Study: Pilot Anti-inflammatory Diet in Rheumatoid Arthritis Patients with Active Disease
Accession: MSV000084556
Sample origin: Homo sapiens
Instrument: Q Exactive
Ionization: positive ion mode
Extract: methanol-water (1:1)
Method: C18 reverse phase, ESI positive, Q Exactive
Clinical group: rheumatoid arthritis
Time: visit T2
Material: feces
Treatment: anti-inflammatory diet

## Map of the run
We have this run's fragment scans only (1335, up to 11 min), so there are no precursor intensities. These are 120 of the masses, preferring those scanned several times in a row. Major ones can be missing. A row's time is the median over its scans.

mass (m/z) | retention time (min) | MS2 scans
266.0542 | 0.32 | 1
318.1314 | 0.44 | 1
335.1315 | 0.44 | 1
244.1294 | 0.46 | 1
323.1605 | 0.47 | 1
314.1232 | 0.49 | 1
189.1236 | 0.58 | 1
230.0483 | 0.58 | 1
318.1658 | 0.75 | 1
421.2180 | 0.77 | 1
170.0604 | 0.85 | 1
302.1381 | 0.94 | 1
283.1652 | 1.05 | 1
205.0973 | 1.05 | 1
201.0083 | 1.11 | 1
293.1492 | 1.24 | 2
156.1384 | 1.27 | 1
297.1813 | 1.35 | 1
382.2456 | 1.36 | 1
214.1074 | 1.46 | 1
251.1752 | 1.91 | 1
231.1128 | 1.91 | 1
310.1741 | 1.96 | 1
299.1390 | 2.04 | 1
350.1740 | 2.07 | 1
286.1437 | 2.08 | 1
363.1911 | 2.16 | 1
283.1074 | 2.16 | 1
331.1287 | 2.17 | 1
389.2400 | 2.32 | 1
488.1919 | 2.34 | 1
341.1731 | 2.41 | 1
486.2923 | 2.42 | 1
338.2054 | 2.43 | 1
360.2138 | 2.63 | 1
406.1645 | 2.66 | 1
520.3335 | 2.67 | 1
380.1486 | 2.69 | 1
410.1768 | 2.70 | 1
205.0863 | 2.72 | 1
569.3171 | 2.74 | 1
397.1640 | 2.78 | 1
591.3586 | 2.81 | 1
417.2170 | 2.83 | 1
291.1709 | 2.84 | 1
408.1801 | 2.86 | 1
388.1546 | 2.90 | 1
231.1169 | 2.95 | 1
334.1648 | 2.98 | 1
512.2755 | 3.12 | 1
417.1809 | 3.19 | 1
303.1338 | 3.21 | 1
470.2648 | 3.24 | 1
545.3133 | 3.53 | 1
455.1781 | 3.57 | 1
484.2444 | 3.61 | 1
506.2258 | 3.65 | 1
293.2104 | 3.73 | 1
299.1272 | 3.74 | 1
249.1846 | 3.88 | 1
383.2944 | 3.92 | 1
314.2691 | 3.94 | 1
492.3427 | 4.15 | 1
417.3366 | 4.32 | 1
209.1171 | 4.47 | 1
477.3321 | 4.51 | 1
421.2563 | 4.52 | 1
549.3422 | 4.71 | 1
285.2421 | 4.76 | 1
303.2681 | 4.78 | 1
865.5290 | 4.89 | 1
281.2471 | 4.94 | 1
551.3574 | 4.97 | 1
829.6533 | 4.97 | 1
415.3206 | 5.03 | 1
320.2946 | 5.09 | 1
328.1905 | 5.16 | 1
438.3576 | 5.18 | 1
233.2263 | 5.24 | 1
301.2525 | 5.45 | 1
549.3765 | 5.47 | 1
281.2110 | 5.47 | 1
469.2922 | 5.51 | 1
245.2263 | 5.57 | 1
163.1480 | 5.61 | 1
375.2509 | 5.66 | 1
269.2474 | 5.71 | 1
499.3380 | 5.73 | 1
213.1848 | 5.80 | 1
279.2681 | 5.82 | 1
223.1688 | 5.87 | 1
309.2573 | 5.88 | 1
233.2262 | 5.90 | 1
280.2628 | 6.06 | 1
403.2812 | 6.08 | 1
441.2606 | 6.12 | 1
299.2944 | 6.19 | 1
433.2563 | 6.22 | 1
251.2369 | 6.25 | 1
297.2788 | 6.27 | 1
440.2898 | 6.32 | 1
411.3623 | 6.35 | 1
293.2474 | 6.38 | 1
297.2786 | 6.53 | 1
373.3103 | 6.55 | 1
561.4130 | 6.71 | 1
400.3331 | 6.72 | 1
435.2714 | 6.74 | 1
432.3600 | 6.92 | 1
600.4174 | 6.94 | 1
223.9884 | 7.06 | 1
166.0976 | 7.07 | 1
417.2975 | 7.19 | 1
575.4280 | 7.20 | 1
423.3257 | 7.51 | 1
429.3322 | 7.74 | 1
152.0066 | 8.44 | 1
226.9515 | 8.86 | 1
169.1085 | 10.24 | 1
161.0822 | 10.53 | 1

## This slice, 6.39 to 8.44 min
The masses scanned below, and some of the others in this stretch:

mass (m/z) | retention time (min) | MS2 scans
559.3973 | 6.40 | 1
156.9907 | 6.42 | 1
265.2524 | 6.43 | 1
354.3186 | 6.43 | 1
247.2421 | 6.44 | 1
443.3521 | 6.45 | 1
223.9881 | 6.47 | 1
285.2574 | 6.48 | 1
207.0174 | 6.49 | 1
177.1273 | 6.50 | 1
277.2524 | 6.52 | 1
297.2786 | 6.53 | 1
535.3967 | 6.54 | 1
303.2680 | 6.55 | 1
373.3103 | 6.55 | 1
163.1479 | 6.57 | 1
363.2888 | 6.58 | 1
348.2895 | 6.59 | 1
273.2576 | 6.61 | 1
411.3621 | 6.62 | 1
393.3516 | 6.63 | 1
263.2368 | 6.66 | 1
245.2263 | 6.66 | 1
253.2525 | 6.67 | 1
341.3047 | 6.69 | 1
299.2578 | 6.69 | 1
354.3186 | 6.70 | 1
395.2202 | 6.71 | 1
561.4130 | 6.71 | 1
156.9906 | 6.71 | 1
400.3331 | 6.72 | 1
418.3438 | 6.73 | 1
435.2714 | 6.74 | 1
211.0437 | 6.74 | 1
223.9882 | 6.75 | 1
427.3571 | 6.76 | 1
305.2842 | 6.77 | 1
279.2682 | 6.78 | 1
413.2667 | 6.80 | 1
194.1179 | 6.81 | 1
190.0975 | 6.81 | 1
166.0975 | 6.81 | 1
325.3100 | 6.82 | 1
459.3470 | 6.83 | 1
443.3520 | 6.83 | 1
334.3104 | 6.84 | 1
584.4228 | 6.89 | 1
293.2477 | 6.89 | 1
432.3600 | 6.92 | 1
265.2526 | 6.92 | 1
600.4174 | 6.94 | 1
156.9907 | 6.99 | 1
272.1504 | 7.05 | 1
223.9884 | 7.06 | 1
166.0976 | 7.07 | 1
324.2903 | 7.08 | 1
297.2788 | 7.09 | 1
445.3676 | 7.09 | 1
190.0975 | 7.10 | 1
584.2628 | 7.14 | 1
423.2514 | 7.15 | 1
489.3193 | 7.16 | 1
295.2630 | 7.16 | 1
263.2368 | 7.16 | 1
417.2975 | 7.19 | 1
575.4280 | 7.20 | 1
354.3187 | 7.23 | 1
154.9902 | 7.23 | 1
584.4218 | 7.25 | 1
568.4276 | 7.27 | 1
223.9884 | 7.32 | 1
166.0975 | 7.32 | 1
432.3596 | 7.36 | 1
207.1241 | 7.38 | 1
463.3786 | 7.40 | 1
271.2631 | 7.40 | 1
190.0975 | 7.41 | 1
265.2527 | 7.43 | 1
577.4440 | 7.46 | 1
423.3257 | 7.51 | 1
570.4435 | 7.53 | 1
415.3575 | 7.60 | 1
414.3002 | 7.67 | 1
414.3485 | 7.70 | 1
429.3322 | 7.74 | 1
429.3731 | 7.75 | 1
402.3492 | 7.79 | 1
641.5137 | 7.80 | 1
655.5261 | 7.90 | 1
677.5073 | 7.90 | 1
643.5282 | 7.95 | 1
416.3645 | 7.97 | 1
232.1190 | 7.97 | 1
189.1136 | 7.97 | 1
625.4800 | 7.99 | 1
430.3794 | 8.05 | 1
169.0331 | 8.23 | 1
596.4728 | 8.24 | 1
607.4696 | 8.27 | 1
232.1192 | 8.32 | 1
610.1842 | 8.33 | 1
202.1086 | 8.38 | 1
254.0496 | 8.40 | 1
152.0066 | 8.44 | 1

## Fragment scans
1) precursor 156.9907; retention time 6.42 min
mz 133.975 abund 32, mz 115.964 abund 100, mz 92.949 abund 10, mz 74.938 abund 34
Reads as inorganic or metal-containing ion. (p = 0.80)

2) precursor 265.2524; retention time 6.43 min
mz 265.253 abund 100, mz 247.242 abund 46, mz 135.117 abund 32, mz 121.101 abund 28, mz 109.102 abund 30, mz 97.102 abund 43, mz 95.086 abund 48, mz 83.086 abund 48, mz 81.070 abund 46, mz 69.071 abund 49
Ion formula C18H33O+; adduct and structure open. (p = 1.00). Likely class: Fatty Acyls.
Peak formulas, by exact mass: m/z 69.071 C5H9+; m/z 81.070 C6H9+; m/z 83.086 C6H11+; m/z 95.086 C7H11+; m/z 97.102 C7H13+; m/z 109.102 C8H13+; m/z 121.101 C9H13+; m/z 135.117 C10H15+; m/z 247.242 C18H31+ (loss of H2O); m/z 265.253 C18H33O+ (precursor)

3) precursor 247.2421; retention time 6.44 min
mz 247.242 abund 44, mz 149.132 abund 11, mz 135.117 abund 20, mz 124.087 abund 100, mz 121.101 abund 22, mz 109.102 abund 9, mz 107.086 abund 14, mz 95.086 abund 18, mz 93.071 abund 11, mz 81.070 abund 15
Ion formula C18H31+; adduct and structure open. (p = 1.00).
Peak formulas, by exact mass: m/z 81.070 C6H9+; m/z 93.071 C7H9+; m/z 95.086 C7H11+; m/z 107.086 C8H11+; m/z 109.102 C8H13+; m/z 121.101 C9H13+; m/z 135.117 C10H15+; m/z 149.132 C11H17+ (loss of C7H14); m/z 247.242 C18H31+ (precursor)
Candidates, with the chance of each: octadeca-7,9,12-trien-6-ol, CCCCCC=CCC=CC=CC(O)CCCCC as [M+H-H2O]+: 0.16; octadeca-9,12,15-trien-8-ol, CCC=CCC=CCC=CC(O)CCCCCCC as [M+H-H2O]+: 0.08; octadeca-3,6,9,12-tetraene, CCC=CCC=CCC=CCC=CCCCCC as [M+H]+: 0.06; other: 0.70

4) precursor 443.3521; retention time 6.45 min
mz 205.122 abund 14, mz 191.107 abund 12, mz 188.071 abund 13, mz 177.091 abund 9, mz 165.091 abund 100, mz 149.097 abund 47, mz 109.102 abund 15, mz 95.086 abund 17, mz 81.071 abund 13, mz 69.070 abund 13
Ion formula C29H47O3+; adduct and structure open. (p = 1.00). Likely class: Prenol lipids.
Peak formulas, by exact mass: m/z 69.070 C5H9+; m/z 81.071 C6H9+; m/z 95.086 C7H11+; m/z 109.102 C8H13+; m/z 149.097 C10H13O+; m/z 165.091 C10H13O2+; m/z 177.091 C11H13O2+; m/z 191.107 C12H15O2+; m/z 205.122 C13H17O2+

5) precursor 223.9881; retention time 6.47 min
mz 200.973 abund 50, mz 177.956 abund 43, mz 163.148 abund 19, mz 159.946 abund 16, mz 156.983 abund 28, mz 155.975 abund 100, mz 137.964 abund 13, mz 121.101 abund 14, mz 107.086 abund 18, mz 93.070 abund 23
Reads as inorganic or metal-containing ion. (p = 0.80)

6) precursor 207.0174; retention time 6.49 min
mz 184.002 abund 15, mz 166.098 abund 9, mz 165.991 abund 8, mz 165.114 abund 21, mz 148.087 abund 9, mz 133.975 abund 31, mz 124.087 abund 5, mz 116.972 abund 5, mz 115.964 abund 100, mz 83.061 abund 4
No confident formula. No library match.

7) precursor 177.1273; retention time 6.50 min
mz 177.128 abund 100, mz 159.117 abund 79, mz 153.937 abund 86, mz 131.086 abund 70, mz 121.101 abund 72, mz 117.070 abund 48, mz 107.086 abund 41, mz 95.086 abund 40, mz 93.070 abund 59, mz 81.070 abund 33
Ion formula C12H17O+; adduct and structure open. (p = 1.00).
Peak formulas, by exact mass: m/z 81.070 C6H9+ (loss of C6H8O); m/z 93.070 C7H9+ (loss of C5H8O); m/z 95.086 C7H11+ (loss of C5H6O); m/z 107.086 C8H11+ (loss of C4H6O); m/z 117.070 C9H9+ (loss of C3H8O); m/z 121.101 C9H13+ (loss of C3H4O); m/z 131.086 C10H11+ (loss of C2H6O); m/z 159.117 C12H15+ (loss of H2O); m/z 177.128 C12H17O+ (precursor)

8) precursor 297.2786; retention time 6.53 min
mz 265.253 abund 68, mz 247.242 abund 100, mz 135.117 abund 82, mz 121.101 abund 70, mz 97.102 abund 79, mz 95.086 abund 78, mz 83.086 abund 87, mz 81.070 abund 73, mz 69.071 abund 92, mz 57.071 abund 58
A weak lead: FA 18:1 methyl ester, C19H36O2, [M+H]+. (p = 0.65).
Peak formulas, by exact mass: m/z 57.071 C4H9+; m/z 69.071 C5H9+; m/z 81.070 C6H9+; m/z 83.086 C6H11+; m/z 95.086 C7H11+; m/z 97.102 C7H13+; m/z 121.101 C9H13+; m/z 135.117 C10H15+; m/z 247.242 C18H31+; m/z 265.253 C18H33O+ (loss of CH4O)

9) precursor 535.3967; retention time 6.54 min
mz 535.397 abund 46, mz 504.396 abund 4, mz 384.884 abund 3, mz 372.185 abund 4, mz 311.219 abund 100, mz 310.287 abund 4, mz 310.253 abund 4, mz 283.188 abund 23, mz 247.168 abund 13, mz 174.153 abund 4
Ion formula probably C30H56NaO6+. (p = 0.80).
Peak formulas, by exact mass: m/z 247.168 C14H24NaO2+; m/z 283.188 C14H28NaO4+; m/z 311.219 C16H32NaO4+; m/z 535.397 C30H56NaO6+ (precursor)

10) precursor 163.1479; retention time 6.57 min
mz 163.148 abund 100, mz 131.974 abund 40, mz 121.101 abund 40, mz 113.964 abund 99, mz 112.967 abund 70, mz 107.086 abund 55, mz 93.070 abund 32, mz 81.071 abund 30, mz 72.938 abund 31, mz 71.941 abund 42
Ion formula C12H19+; adduct and structure open. Possibly formed in the source.

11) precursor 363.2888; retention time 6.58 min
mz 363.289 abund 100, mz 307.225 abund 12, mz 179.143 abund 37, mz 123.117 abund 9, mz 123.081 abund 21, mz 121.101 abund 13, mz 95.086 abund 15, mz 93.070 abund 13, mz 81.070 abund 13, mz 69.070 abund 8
Ion formula probably C23H39O3+. (p = 0.70).
Peak formulas, by exact mass: m/z 69.070 C5H9+; m/z 81.070 C6H9+; m/z 93.070 C7H9+; m/z 95.086 C7H11+; m/z 121.101 C9H13+; m/z 123.081 C8H11O+; m/z 123.117 C9H15+; m/z 179.143 C12H19O+; m/z 363.289 C23H39O3+ (precursor)

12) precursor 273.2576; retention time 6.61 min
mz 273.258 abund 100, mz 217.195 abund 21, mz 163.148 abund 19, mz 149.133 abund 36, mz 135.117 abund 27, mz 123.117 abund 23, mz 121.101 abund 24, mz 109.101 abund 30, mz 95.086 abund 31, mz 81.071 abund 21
Ion formula C20H33+; adduct and structure open. (p = 1.00).
Peak formulas, by exact mass: m/z 81.071 C6H9+; m/z 95.086 C7H11+; m/z 109.101 C8H13+; m/z 121.101 C9H13+; m/z 123.117 C9H15+; m/z 135.117 C10H15+; m/z 149.133 C11H17+; m/z 163.148 C12H19+; m/z 217.195 C16H25+ (loss of C4H8); m/z 273.258 C20H33+ (precursor)

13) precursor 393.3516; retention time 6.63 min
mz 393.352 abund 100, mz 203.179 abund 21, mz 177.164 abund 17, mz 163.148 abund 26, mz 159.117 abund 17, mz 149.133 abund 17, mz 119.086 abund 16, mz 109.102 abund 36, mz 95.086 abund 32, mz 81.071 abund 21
Ion formula probably C29H45+. (p = 0.86).
Peak formulas, by exact mass: m/z 81.071 C6H9+; m/z 95.086 C7H11+; m/z 109.102 C8H13+; m/z 119.086 C9H11+; m/z 149.133 C11H17+; m/z 159.117 C12H15+; m/z 163.148 C12H19+; m/z 177.164 C13H21+; m/z 203.179 C15H23+; m/z 393.352 C29H45+ (precursor)

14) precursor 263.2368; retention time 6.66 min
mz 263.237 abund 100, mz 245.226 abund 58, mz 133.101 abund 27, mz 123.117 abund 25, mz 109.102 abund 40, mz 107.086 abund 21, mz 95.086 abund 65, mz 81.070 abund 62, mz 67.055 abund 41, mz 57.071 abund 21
Ion formula C18H31O+; adduct and structure open. (p = 1.00). Likely class: Fatty Acyls.
Peak formulas, by exact mass: m/z 57.071 C4H9+; m/z 67.055 C5H7+; m/z 81.070 C6H9+; m/z 95.086 C7H11+; m/z 107.086 C8H11+; m/z 109.102 C8H13+; m/z 123.117 C9H15+; m/z 133.101 C10H13+; m/z 245.226 C18H29+ (loss of H2O); m/z 263.237 C18H31O+ (precursor)

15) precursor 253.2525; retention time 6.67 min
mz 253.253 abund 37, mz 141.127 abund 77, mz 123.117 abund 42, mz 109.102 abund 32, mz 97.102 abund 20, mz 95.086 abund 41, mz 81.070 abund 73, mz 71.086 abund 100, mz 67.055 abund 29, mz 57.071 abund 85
Ion formula C17H33O+; adduct and structure open. (p = 1.00). Likely class: Fatty Acyls.
Peak formulas, by exact mass: m/z 57.071 C4H9+; m/z 67.055 C5H7+; m/z 71.086 C5H11+; m/z 81.070 C6H9+; m/z 95.086 C7H11+; m/z 97.102 C7H13+; m/z 109.102 C8H13+; m/z 123.117 C9H15+; m/z 141.127 C9H17O+; m/z 253.253 C17H33O+ (precursor)

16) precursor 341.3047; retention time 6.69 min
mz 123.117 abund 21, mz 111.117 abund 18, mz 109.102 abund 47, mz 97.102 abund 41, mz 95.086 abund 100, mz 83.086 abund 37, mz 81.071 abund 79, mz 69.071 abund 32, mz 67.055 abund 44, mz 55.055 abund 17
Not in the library, but it fragments like FA 22:1 offset by +1.9793 = +O -CH2. So [M+H]+ of C21H40O3. Treat the relationship as a lead only.
Peak formulas, by exact mass: m/z 55.055 C4H7+; m/z 67.055 C5H7+; m/z 69.071 C5H9+; m/z 81.071 C6H9+; m/z 83.086 C6H11+; m/z 95.086 C7H11+; m/z 97.102 C7H13+; m/z 109.102 C8H13+; m/z 111.117 C8H15+; m/z 123.117 C9H15+

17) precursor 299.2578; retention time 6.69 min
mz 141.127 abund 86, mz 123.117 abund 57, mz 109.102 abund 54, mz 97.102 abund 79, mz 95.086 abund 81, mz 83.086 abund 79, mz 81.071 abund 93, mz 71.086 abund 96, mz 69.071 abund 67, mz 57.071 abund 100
Likely formula C18H34O3 ([M+H]+, ion C18H35O3+). (p = 0.84).
Peak formulas, by exact mass: m/z 57.071 C4H9+; m/z 69.071 C5H9+; m/z 71.086 C5H11+; m/z 81.071 C6H9+; m/z 83.086 C6H11+; m/z 95.086 C7H11+; m/z 97.102 C7H13+; m/z 109.102 C8H13+; m/z 123.117 C9H15+; m/z 141.127 C9H17O+

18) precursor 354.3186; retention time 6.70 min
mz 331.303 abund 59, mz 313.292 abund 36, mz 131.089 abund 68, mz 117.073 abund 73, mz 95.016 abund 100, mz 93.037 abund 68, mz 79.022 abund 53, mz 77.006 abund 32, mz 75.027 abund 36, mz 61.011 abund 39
No confident formula. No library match.

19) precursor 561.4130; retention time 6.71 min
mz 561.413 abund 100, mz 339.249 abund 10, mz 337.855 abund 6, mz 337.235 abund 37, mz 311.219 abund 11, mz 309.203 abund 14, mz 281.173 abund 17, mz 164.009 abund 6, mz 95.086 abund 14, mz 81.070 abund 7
Low-mass fragments fit 95.086 C7H11+, 81.070 C6H9+. No confident formula. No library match.

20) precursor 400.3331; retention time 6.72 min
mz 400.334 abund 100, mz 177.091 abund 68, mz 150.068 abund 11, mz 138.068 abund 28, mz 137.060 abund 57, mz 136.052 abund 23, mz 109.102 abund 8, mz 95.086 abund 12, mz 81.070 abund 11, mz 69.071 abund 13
Low-mass fragments fit 109.102 C8H13+, 95.086 C7H11+, 81.070 C6H9+, 69.071 C5H9+. No confident formula. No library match.

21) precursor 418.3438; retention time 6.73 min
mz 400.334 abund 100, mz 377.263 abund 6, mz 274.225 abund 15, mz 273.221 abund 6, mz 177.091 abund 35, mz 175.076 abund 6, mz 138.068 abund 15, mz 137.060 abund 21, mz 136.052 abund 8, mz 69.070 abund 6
Precursor loses H2O to 400.334. Low-mass fragments fit 69.070 C5H9+. Tentative formulas, best first: C25H44N3O2+ 0.22; C23H49NO3P+ 0.22. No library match.

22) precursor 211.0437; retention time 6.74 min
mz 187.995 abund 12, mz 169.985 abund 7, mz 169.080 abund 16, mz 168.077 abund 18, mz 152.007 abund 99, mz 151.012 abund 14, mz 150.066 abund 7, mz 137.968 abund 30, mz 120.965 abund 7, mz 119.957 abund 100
No confident formula. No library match.

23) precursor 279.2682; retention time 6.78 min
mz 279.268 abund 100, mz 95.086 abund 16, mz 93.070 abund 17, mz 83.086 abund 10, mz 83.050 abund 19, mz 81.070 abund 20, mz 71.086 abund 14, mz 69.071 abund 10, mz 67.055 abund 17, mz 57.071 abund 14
Ion formula C19H35O+; adduct and structure open. (p = 0.99).
Peak formulas, by exact mass: m/z 57.071 C4H9+; m/z 67.055 C5H7+; m/z 69.071 C5H9+; m/z 71.086 C5H11+; m/z 81.070 C6H9+; m/z 83.050 C5H7O+; m/z 83.086 C6H11+; m/z 93.070 C7H9+; m/z 95.086 C7H11+; m/z 279.268 C19H35O+ (precursor)
Candidates for C19H34O [M+H]+, with the chance of each: nonadec-1-yn-4-one, C#CCC(=O)CCCCCCCCCCCCCCC: 0.07; C#CC(O)C=CCCCCCCCCCCCCCC (in silico): 0.05; other: 0.88

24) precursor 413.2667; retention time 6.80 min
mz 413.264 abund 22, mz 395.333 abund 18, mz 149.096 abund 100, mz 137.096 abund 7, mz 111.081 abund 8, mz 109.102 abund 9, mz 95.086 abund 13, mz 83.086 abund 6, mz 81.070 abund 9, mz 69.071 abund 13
Ion formula probably C24H38NaO4+. (p = 0.68).
Peak formulas, by exact mass: m/z 69.071 C5H9+; m/z 81.070 C6H9+; m/z 83.086 C6H11+; m/z 95.086 C7H11+; m/z 109.102 C8H13+; m/z 111.081 C7H11O+; m/z 137.096 C9H13O+; m/z 149.096 C10H13O+; m/z 413.264 C24H38NaO4+ (precursor)

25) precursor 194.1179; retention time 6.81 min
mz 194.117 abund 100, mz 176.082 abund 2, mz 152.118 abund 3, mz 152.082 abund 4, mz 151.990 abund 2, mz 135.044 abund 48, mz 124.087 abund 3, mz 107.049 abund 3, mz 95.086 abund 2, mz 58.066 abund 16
[M]+ of C11H16NO2; best candidate, uncertain: (4-carboxyphenyl)methyl-trimethylazanium, C[N+](C)(C)Cc1ccc(C(=O)O)cc1. (p = 0.56).
Peak formulas, by exact mass: m/z 58.066 C3H8N+; m/z 95.086 C7H11+ (loss of C4H5NO2); m/z 107.049 C7H7O+ (loss of C4H9NO); m/z 135.044 C8H7O2+ (loss of C3H9N); m/z 194.117 C11H16NO2+ (precursor)
Candidates for C11H16NO2 [M]+, with the chance of each: (4-carboxyphenyl)methyl-trimethylazanium, C[N+](C)(C)Cc1ccc(C(=O)O)cc1: 0.56; (3-carboxyphenyl)methyl-trimethylazanium, C[N+](C)(C)Cc1cccc(C(=O)O)c1: 0.06; other: 0.38

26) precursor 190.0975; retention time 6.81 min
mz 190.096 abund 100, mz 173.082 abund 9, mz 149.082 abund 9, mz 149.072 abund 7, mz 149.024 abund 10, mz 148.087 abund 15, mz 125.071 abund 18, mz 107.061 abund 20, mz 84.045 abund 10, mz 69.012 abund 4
Precursor loses C2H2O to 148.087. Tentative formulas, best first: C10H12N3O+ 0.82. The first would be C10H11N3O as [M+H]+. Assuming C10H12N3O+: assigned product ions: 149.072 C8H9N2O+, 148.087 C8H10N3+, 125.071 C6H9N2O+, 107.061 C6H7N2+, 84.045 C4H6NO+. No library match.

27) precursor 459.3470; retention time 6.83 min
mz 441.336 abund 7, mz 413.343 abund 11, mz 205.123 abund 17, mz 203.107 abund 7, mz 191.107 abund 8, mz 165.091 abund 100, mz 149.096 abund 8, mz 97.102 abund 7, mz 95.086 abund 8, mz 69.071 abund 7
Ion formula C29H47O4+; adduct and structure open. (p = 1.00). Likely class: Prenol lipids.
Peak formulas, by exact mass: m/z 69.071 C5H9+; m/z 95.086 C7H11+; m/z 97.102 C7H13+; m/z 149.096 C10H13O+; m/z 165.091 C10H13O2+; m/z 191.107 C12H15O2+; m/z 203.107 C13H15O2+; m/z 205.123 C13H17O2+; m/z 413.343 C28H45O2+ (loss of CH2O2); m/z 441.336 C29H45O3+ (loss of H2O)

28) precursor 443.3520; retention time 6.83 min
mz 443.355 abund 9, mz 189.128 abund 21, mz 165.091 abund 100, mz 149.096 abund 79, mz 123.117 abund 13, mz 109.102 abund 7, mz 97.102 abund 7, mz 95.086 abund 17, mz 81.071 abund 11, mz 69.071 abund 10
Ion formula C29H47O3+; adduct and structure open. (p = 0.99). Likely class: Prenol lipids.
Peak formulas, by exact mass: m/z 69.071 C5H9+; m/z 81.071 C6H9+; m/z 95.086 C7H11+; m/z 97.102 C7H13+; m/z 109.102 C8H13+; m/z 123.117 C9H15+; m/z 149.096 C10H13O+; m/z 165.091 C10H13O2+; m/z 189.128 C13H17O+; m/z 443.355 C29H47O3+ (precursor)

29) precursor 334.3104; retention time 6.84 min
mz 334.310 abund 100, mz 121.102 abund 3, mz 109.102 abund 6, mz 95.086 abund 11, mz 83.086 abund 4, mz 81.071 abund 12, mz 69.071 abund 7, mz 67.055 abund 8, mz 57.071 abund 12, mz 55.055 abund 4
Ion formula C22H40NO+; adduct and structure open. (p = 1.00). Likely class: Fatty Acyls.
Peak formulas, by exact mass: m/z 55.055 C4H7+; m/z 57.071 C4H9+; m/z 67.055 C5H7+; m/z 69.071 C5H9+; m/z 81.071 C6H9+; m/z 83.086 C6H11+; m/z 95.086 C7H11+; m/z 109.102 C8H13+; m/z 121.102 C9H13+; m/z 334.310 C22H40NO+ (precursor)

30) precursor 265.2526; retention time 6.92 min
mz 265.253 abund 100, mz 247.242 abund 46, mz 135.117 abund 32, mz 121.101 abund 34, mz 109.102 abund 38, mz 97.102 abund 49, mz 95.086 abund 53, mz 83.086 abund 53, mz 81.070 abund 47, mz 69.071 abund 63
C18H34O2, seen as [M+H-H2O]+: FA 18:1. The chain is known only by its carbons and double bonds.
Peak formulas, by exact mass: m/z 69.071 C5H9+; m/z 81.070 C6H9+; m/z 83.086 C6H11+; m/z 95.086 C7H11+; m/z 97.102 C7H13+; m/z 109.102 C8H13+; m/z 121.101 C9H13+; m/z 135.117 C10H15+; m/z 247.242 C18H31+ (loss of H2O); m/z 265.253 C18H33O+ (precursor)

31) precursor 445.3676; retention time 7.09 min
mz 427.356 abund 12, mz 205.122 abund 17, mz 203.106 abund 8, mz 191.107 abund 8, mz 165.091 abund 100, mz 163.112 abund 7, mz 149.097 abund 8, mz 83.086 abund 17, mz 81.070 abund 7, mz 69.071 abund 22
Ion formula C29H49O3+; adduct and structure open. (p = 1.00). Likely class: Prenol lipids.
Peak formulas, by exact mass: m/z 69.071 C5H9+; m/z 81.070 C6H9+; m/z 83.086 C6H11+; m/z 149.097 C10H13O+; m/z 163.112 C11H15O+; m/z 165.091 C10H13O2+; m/z 191.107 C12H15O2+; m/z 203.106 C13H15O2+; m/z 205.122 C13H17O2+

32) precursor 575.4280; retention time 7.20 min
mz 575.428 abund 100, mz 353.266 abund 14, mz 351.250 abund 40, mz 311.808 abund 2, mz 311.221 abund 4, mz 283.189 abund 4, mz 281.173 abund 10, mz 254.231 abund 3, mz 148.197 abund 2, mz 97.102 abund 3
Tentative formulas, best first: C33H60NaO6+ 0.16. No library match.

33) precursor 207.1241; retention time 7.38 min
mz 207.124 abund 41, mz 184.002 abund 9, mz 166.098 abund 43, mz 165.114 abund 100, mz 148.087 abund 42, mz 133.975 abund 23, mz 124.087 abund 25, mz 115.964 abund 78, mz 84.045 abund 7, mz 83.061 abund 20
Ion formula C10H15N4O+; adduct and structure open. (p = 0.95).
Peak formulas, by exact mass: m/z 83.061 C4H7N2+; m/z 84.045 C4H6NO+; m/z 124.087 C6H10N3+ (loss of C4H5NO); m/z 148.087 C8H10N3+ (loss of C2H5NO); m/z 165.114 C8H13N4+ (loss of C2H2O); m/z 166.098 C8H12N3O+ (loss of C2H3N); m/z 207.124 C10H15N4O+ (precursor)

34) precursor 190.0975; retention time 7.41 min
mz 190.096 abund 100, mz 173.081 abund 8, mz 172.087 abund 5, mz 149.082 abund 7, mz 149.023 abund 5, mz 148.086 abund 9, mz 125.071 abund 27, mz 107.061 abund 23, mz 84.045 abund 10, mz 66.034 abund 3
Ion formula C10H12N3O+; adduct and structure open. (p = 0.99).
Peak formulas, by exact mass: m/z 66.034 C4H4N+; m/z 84.045 C4H6NO+; m/z 107.061 C6H7N2+ (loss of C4H5NO); m/z 125.071 C6H9N2O+ (loss of C4H3N); m/z 148.086 C8H10N3+ (loss of C2H2O); m/z 172.087 C10H10N3+ (loss of H2O); m/z 190.096 C10H12N3O+ (precursor)

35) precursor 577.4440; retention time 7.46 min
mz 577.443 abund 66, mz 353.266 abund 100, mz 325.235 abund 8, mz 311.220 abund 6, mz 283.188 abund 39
Likely formula C33H62O6 ([M+Na]+, ion C33H62NaO6+). (p = 0.70).
Peak formulas, by exact mass: m/z 283.188 C14H28NaO4+; m/z 311.220 C16H32NaO4+; m/z 325.235 C17H34NaO4+; m/z 353.266 C19H38NaO4+; m/z 577.443 C33H62NaO6+ (precursor)

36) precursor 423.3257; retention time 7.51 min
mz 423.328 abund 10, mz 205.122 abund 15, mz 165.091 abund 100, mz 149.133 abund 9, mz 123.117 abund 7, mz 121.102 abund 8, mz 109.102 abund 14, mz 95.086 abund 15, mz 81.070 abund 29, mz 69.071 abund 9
Ion formula C29H43O2+; adduct and structure open. (p = 1.00). Likely class: Prenol lipids.
Peak formulas, by exact mass: m/z 69.071 C5H9+; m/z 81.070 C6H9+; m/z 95.086 C7H11+; m/z 109.102 C8H13+; m/z 121.102 C9H13+; m/z 123.117 C9H15+; m/z 149.133 C11H17+; m/z 165.091 C10H13O2+; m/z 205.122 C13H17O2+; m/z 423.328 C29H43O2+ (precursor)

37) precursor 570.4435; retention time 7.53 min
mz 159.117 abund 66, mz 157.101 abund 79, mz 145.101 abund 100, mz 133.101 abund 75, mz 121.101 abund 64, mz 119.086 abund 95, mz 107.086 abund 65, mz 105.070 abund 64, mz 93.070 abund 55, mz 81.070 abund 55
Low-mass fragments fit 159.117 C12H15+, 157.101 C12H13+, 145.101 C11H13+, 133.101 C10H13+, 121.101 C9H13+, 119.086 C9H11+, 107.086 C8H11+, 105.070 C8H9+, 93.070 C7H9+, 81.070 C6H9+. Tentative formulas, best first: C36H61NO2P+ 0.14. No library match.

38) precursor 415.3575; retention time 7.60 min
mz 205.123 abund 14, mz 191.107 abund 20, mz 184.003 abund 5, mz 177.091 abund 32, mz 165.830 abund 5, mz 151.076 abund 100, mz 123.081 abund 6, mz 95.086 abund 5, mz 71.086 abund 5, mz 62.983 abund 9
Ion formula probably C28H47O2+. (p = 0.87).
Peak formulas, by exact mass: m/z 71.086 C5H11+; m/z 95.086 C7H11+; m/z 123.081 C8H11O+; m/z 151.076 C9H11O2+; m/z 177.091 C11H13O2+; m/z 191.107 C12H15O2+; m/z 205.123 C13H17O2+
Candidates for C28H46O2 [M+H]+, with the chance of each: CC(C)=CCCC(C)CCCC(C)CCCC1(C)CCc2cc(O)c(C)c(C)c2O1: 0.28; CC(C)=CCCC(C)CCCC(C)CCCC1(C)CCc2c(C)c(O)cc(C)c2O1: 0.13; other: 0.59

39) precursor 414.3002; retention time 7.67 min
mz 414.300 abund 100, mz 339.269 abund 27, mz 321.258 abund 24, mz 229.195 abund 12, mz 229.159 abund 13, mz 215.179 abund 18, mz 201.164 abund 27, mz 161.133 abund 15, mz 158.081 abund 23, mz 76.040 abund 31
Ion formula C26H40NO3+; adduct and structure open. (p = 1.00).
Peak formulas, by exact mass: m/z 76.040 C2H6NO2+; m/z 158.081 C7H12NO3+; m/z 161.133 C12H17+; m/z 201.164 C15H21+; m/z 215.179 C16H23+; m/z 229.159 C16H21O+; m/z 229.195 C17H25+; m/z 321.258 C24H33+ (loss of C2H7NO3); m/z 339.269 C24H35O+ (loss of C2H5NO2); m/z 414.300 C26H40NO3+ (precursor)

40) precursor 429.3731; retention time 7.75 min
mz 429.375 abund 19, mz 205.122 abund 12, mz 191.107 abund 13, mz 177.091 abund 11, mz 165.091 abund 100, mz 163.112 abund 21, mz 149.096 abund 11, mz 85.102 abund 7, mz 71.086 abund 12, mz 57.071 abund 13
Ion formula C29H49O2+; adduct and structure open. (p = 0.99). Likely class: Prenol lipids.
Peak formulas, by exact mass: m/z 57.071 C4H9+; m/z 71.086 C5H11+; m/z 85.102 C6H13+; m/z 149.096 C10H13O+; m/z 163.112 C11H15O+; m/z 165.091 C10H13O2+; m/z 177.091 C11H13O2+; m/z 191.107 C12H15O2+; m/z 205.122 C13H17O2+; m/z 429.375 C29H49O2+ (precursor)

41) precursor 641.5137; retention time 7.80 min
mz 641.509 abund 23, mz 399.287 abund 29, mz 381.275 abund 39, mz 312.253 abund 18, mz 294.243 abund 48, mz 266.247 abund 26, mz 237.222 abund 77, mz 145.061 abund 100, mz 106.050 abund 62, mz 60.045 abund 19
Low-mass fragments fit 145.061 C5H9N2O3+, 106.050 C3H8NO3+. No confident formula. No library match.

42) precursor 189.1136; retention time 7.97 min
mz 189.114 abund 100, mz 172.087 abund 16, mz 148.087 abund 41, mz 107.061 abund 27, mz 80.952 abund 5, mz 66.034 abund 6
Ion formula C10H13N4+; adduct and structure open. (p = 0.98).
Peak formulas, by exact mass: m/z 66.034 C4H4N+; m/z 107.061 C6H7N2+ (loss of C4H6N2); m/z 148.087 C8H10N3+ (loss of C2H3N); m/z 172.087 C10H10N3+ (loss of NH3); m/z 189.114 C10H13N4+ (precursor)

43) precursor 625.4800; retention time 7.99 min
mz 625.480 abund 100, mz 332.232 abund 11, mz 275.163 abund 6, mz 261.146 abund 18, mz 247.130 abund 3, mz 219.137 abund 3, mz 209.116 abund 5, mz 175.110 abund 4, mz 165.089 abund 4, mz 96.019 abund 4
Low-mass fragments fit 96.019 C3H2N3O+. No confident formula. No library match.

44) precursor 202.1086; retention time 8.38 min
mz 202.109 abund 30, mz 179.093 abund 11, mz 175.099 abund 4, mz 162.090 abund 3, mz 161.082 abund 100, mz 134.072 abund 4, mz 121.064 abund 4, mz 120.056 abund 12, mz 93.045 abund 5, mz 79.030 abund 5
Ion formula C10H12N5+; adduct and structure open. (p = 0.99).
Peak formulas, by exact mass: m/z 79.030 C4H3N2+; m/z 93.045 C5H5N2+; m/z 120.056 C6H6N3+ (loss of C4H6N2); m/z 161.082 C8H9N4+ (loss of C2H3N); m/z 175.099 C9H11N4+ (loss of HCN); m/z 202.109 C10H12N5+ (precursor)

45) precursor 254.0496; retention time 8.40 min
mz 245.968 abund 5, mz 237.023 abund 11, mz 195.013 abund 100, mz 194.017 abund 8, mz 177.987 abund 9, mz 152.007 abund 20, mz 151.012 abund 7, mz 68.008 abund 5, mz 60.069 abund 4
Precursor loses NH3 to 237.023. No confident formula. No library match.

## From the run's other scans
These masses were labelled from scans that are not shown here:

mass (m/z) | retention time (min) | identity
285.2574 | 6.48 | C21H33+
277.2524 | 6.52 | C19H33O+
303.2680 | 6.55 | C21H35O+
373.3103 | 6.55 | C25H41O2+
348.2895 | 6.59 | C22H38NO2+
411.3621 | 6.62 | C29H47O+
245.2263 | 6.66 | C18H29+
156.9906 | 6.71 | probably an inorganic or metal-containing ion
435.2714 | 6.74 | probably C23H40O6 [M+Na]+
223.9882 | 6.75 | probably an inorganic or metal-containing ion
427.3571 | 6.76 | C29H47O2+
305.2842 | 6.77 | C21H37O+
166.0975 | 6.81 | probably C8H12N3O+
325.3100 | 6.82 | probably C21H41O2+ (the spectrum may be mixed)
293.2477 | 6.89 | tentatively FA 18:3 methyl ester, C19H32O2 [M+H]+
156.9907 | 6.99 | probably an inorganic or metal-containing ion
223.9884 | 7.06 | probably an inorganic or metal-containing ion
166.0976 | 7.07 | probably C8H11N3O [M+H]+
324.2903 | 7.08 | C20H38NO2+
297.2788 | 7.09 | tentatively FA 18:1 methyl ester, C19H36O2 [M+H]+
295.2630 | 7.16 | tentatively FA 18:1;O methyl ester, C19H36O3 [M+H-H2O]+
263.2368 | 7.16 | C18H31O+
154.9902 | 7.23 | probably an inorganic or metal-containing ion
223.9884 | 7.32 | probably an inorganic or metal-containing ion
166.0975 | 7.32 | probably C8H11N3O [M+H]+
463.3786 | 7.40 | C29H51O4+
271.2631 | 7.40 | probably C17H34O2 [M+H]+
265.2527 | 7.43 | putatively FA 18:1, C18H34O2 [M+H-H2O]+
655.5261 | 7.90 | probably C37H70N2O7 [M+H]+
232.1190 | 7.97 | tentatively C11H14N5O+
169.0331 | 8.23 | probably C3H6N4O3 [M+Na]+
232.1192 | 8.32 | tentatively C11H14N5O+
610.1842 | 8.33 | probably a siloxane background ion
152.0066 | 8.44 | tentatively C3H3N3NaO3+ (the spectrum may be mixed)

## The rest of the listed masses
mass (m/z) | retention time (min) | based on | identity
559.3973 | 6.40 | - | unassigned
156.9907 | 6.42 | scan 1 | probably an inorganic or metal-containing ion
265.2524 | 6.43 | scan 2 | C18H33O+
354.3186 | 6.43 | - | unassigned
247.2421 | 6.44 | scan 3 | C18H31+
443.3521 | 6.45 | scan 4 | C29H47O3+
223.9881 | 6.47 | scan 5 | probably an inorganic or metal-containing ion
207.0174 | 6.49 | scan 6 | unassigned
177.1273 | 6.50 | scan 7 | C12H17O+
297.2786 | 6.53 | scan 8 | tentatively FA 18:1 methyl ester, C19H36O2 [M+H]+
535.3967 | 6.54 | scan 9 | tentatively C30H56NaO6+
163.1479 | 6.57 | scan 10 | probably C12H19+
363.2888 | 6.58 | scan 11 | tentatively C23H39O3+
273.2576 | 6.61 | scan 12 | C20H33+
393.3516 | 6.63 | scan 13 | tentatively C29H45+
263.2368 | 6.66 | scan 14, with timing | probably [M+H-2H2O]+ of the molecule that gives 299.2578 (C18H34O3)
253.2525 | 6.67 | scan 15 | C17H33O+
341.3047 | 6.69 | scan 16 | probably C21H40O3 [M+H]+
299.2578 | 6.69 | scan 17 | probably C18H34O3 [M+H]+
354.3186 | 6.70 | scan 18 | unassigned
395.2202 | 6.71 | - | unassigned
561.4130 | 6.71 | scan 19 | unassigned
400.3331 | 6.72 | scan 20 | unassigned
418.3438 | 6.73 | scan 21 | unassigned
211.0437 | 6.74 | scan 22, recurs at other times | unassigned (perhaps background, or a peak's tail)
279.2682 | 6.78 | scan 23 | C19H35O+
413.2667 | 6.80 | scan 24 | tentatively C24H38NaO4+
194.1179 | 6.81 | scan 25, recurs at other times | tentatively (4-carboxyphenyl)methyl-trimethylazanium, C11H16NO2 [M]+, usually a lab contaminant (perhaps background, or a peak's tail)
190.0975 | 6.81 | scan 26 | unassigned
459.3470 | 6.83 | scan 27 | C29H47O4+
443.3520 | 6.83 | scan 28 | C29H47O3+
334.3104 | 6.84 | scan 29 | C22H40NO+
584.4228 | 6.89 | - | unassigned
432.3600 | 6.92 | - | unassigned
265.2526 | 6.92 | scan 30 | putatively FA 18:1, C18H34O2 [M+H-H2O]+
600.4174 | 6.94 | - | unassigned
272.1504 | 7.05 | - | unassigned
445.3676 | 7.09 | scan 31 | C29H49O3+
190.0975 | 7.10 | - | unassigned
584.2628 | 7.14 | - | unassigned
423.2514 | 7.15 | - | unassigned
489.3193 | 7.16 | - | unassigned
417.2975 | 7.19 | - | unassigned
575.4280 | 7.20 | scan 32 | unassigned
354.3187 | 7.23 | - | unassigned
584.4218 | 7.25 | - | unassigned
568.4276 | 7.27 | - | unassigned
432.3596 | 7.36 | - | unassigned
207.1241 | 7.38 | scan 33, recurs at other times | C10H15N4O+ (perhaps background, or a peak's tail)
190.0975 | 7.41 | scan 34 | C10H12N3O+
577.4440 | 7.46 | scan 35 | probably C33H62O6 [M+Na]+
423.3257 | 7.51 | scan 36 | C29H43O2+
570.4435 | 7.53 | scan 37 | unassigned
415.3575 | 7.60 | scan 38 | tentatively C28H47O2+
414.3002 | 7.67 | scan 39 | C26H40NO3+
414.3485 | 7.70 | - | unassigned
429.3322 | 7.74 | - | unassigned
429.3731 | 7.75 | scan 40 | C29H49O2+
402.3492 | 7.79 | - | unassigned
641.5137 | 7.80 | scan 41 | unassigned
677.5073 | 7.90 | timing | probably [M+Na]+ of the molecule that gives 655.5261 (C37H70N2O7)
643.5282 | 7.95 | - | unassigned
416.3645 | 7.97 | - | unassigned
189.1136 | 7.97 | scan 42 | C10H13N4+
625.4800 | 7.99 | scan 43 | unassigned
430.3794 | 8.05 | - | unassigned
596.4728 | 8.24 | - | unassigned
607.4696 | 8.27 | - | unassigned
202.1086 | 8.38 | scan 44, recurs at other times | C10H12N5+ (perhaps background, or a peak's tail)
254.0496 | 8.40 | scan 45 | unassigned

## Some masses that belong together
- At 6.69 min, 2 masses probably come from one molecule, C18H34O3: 299.2578 [M+H]+ and 263.2368 [M+H-2H2O]+.
- At 7.90 min, 2 masses probably come from one molecule, C37H70N2O7: 655.5261 [M+H]+ and 677.5073 [M+Na]+.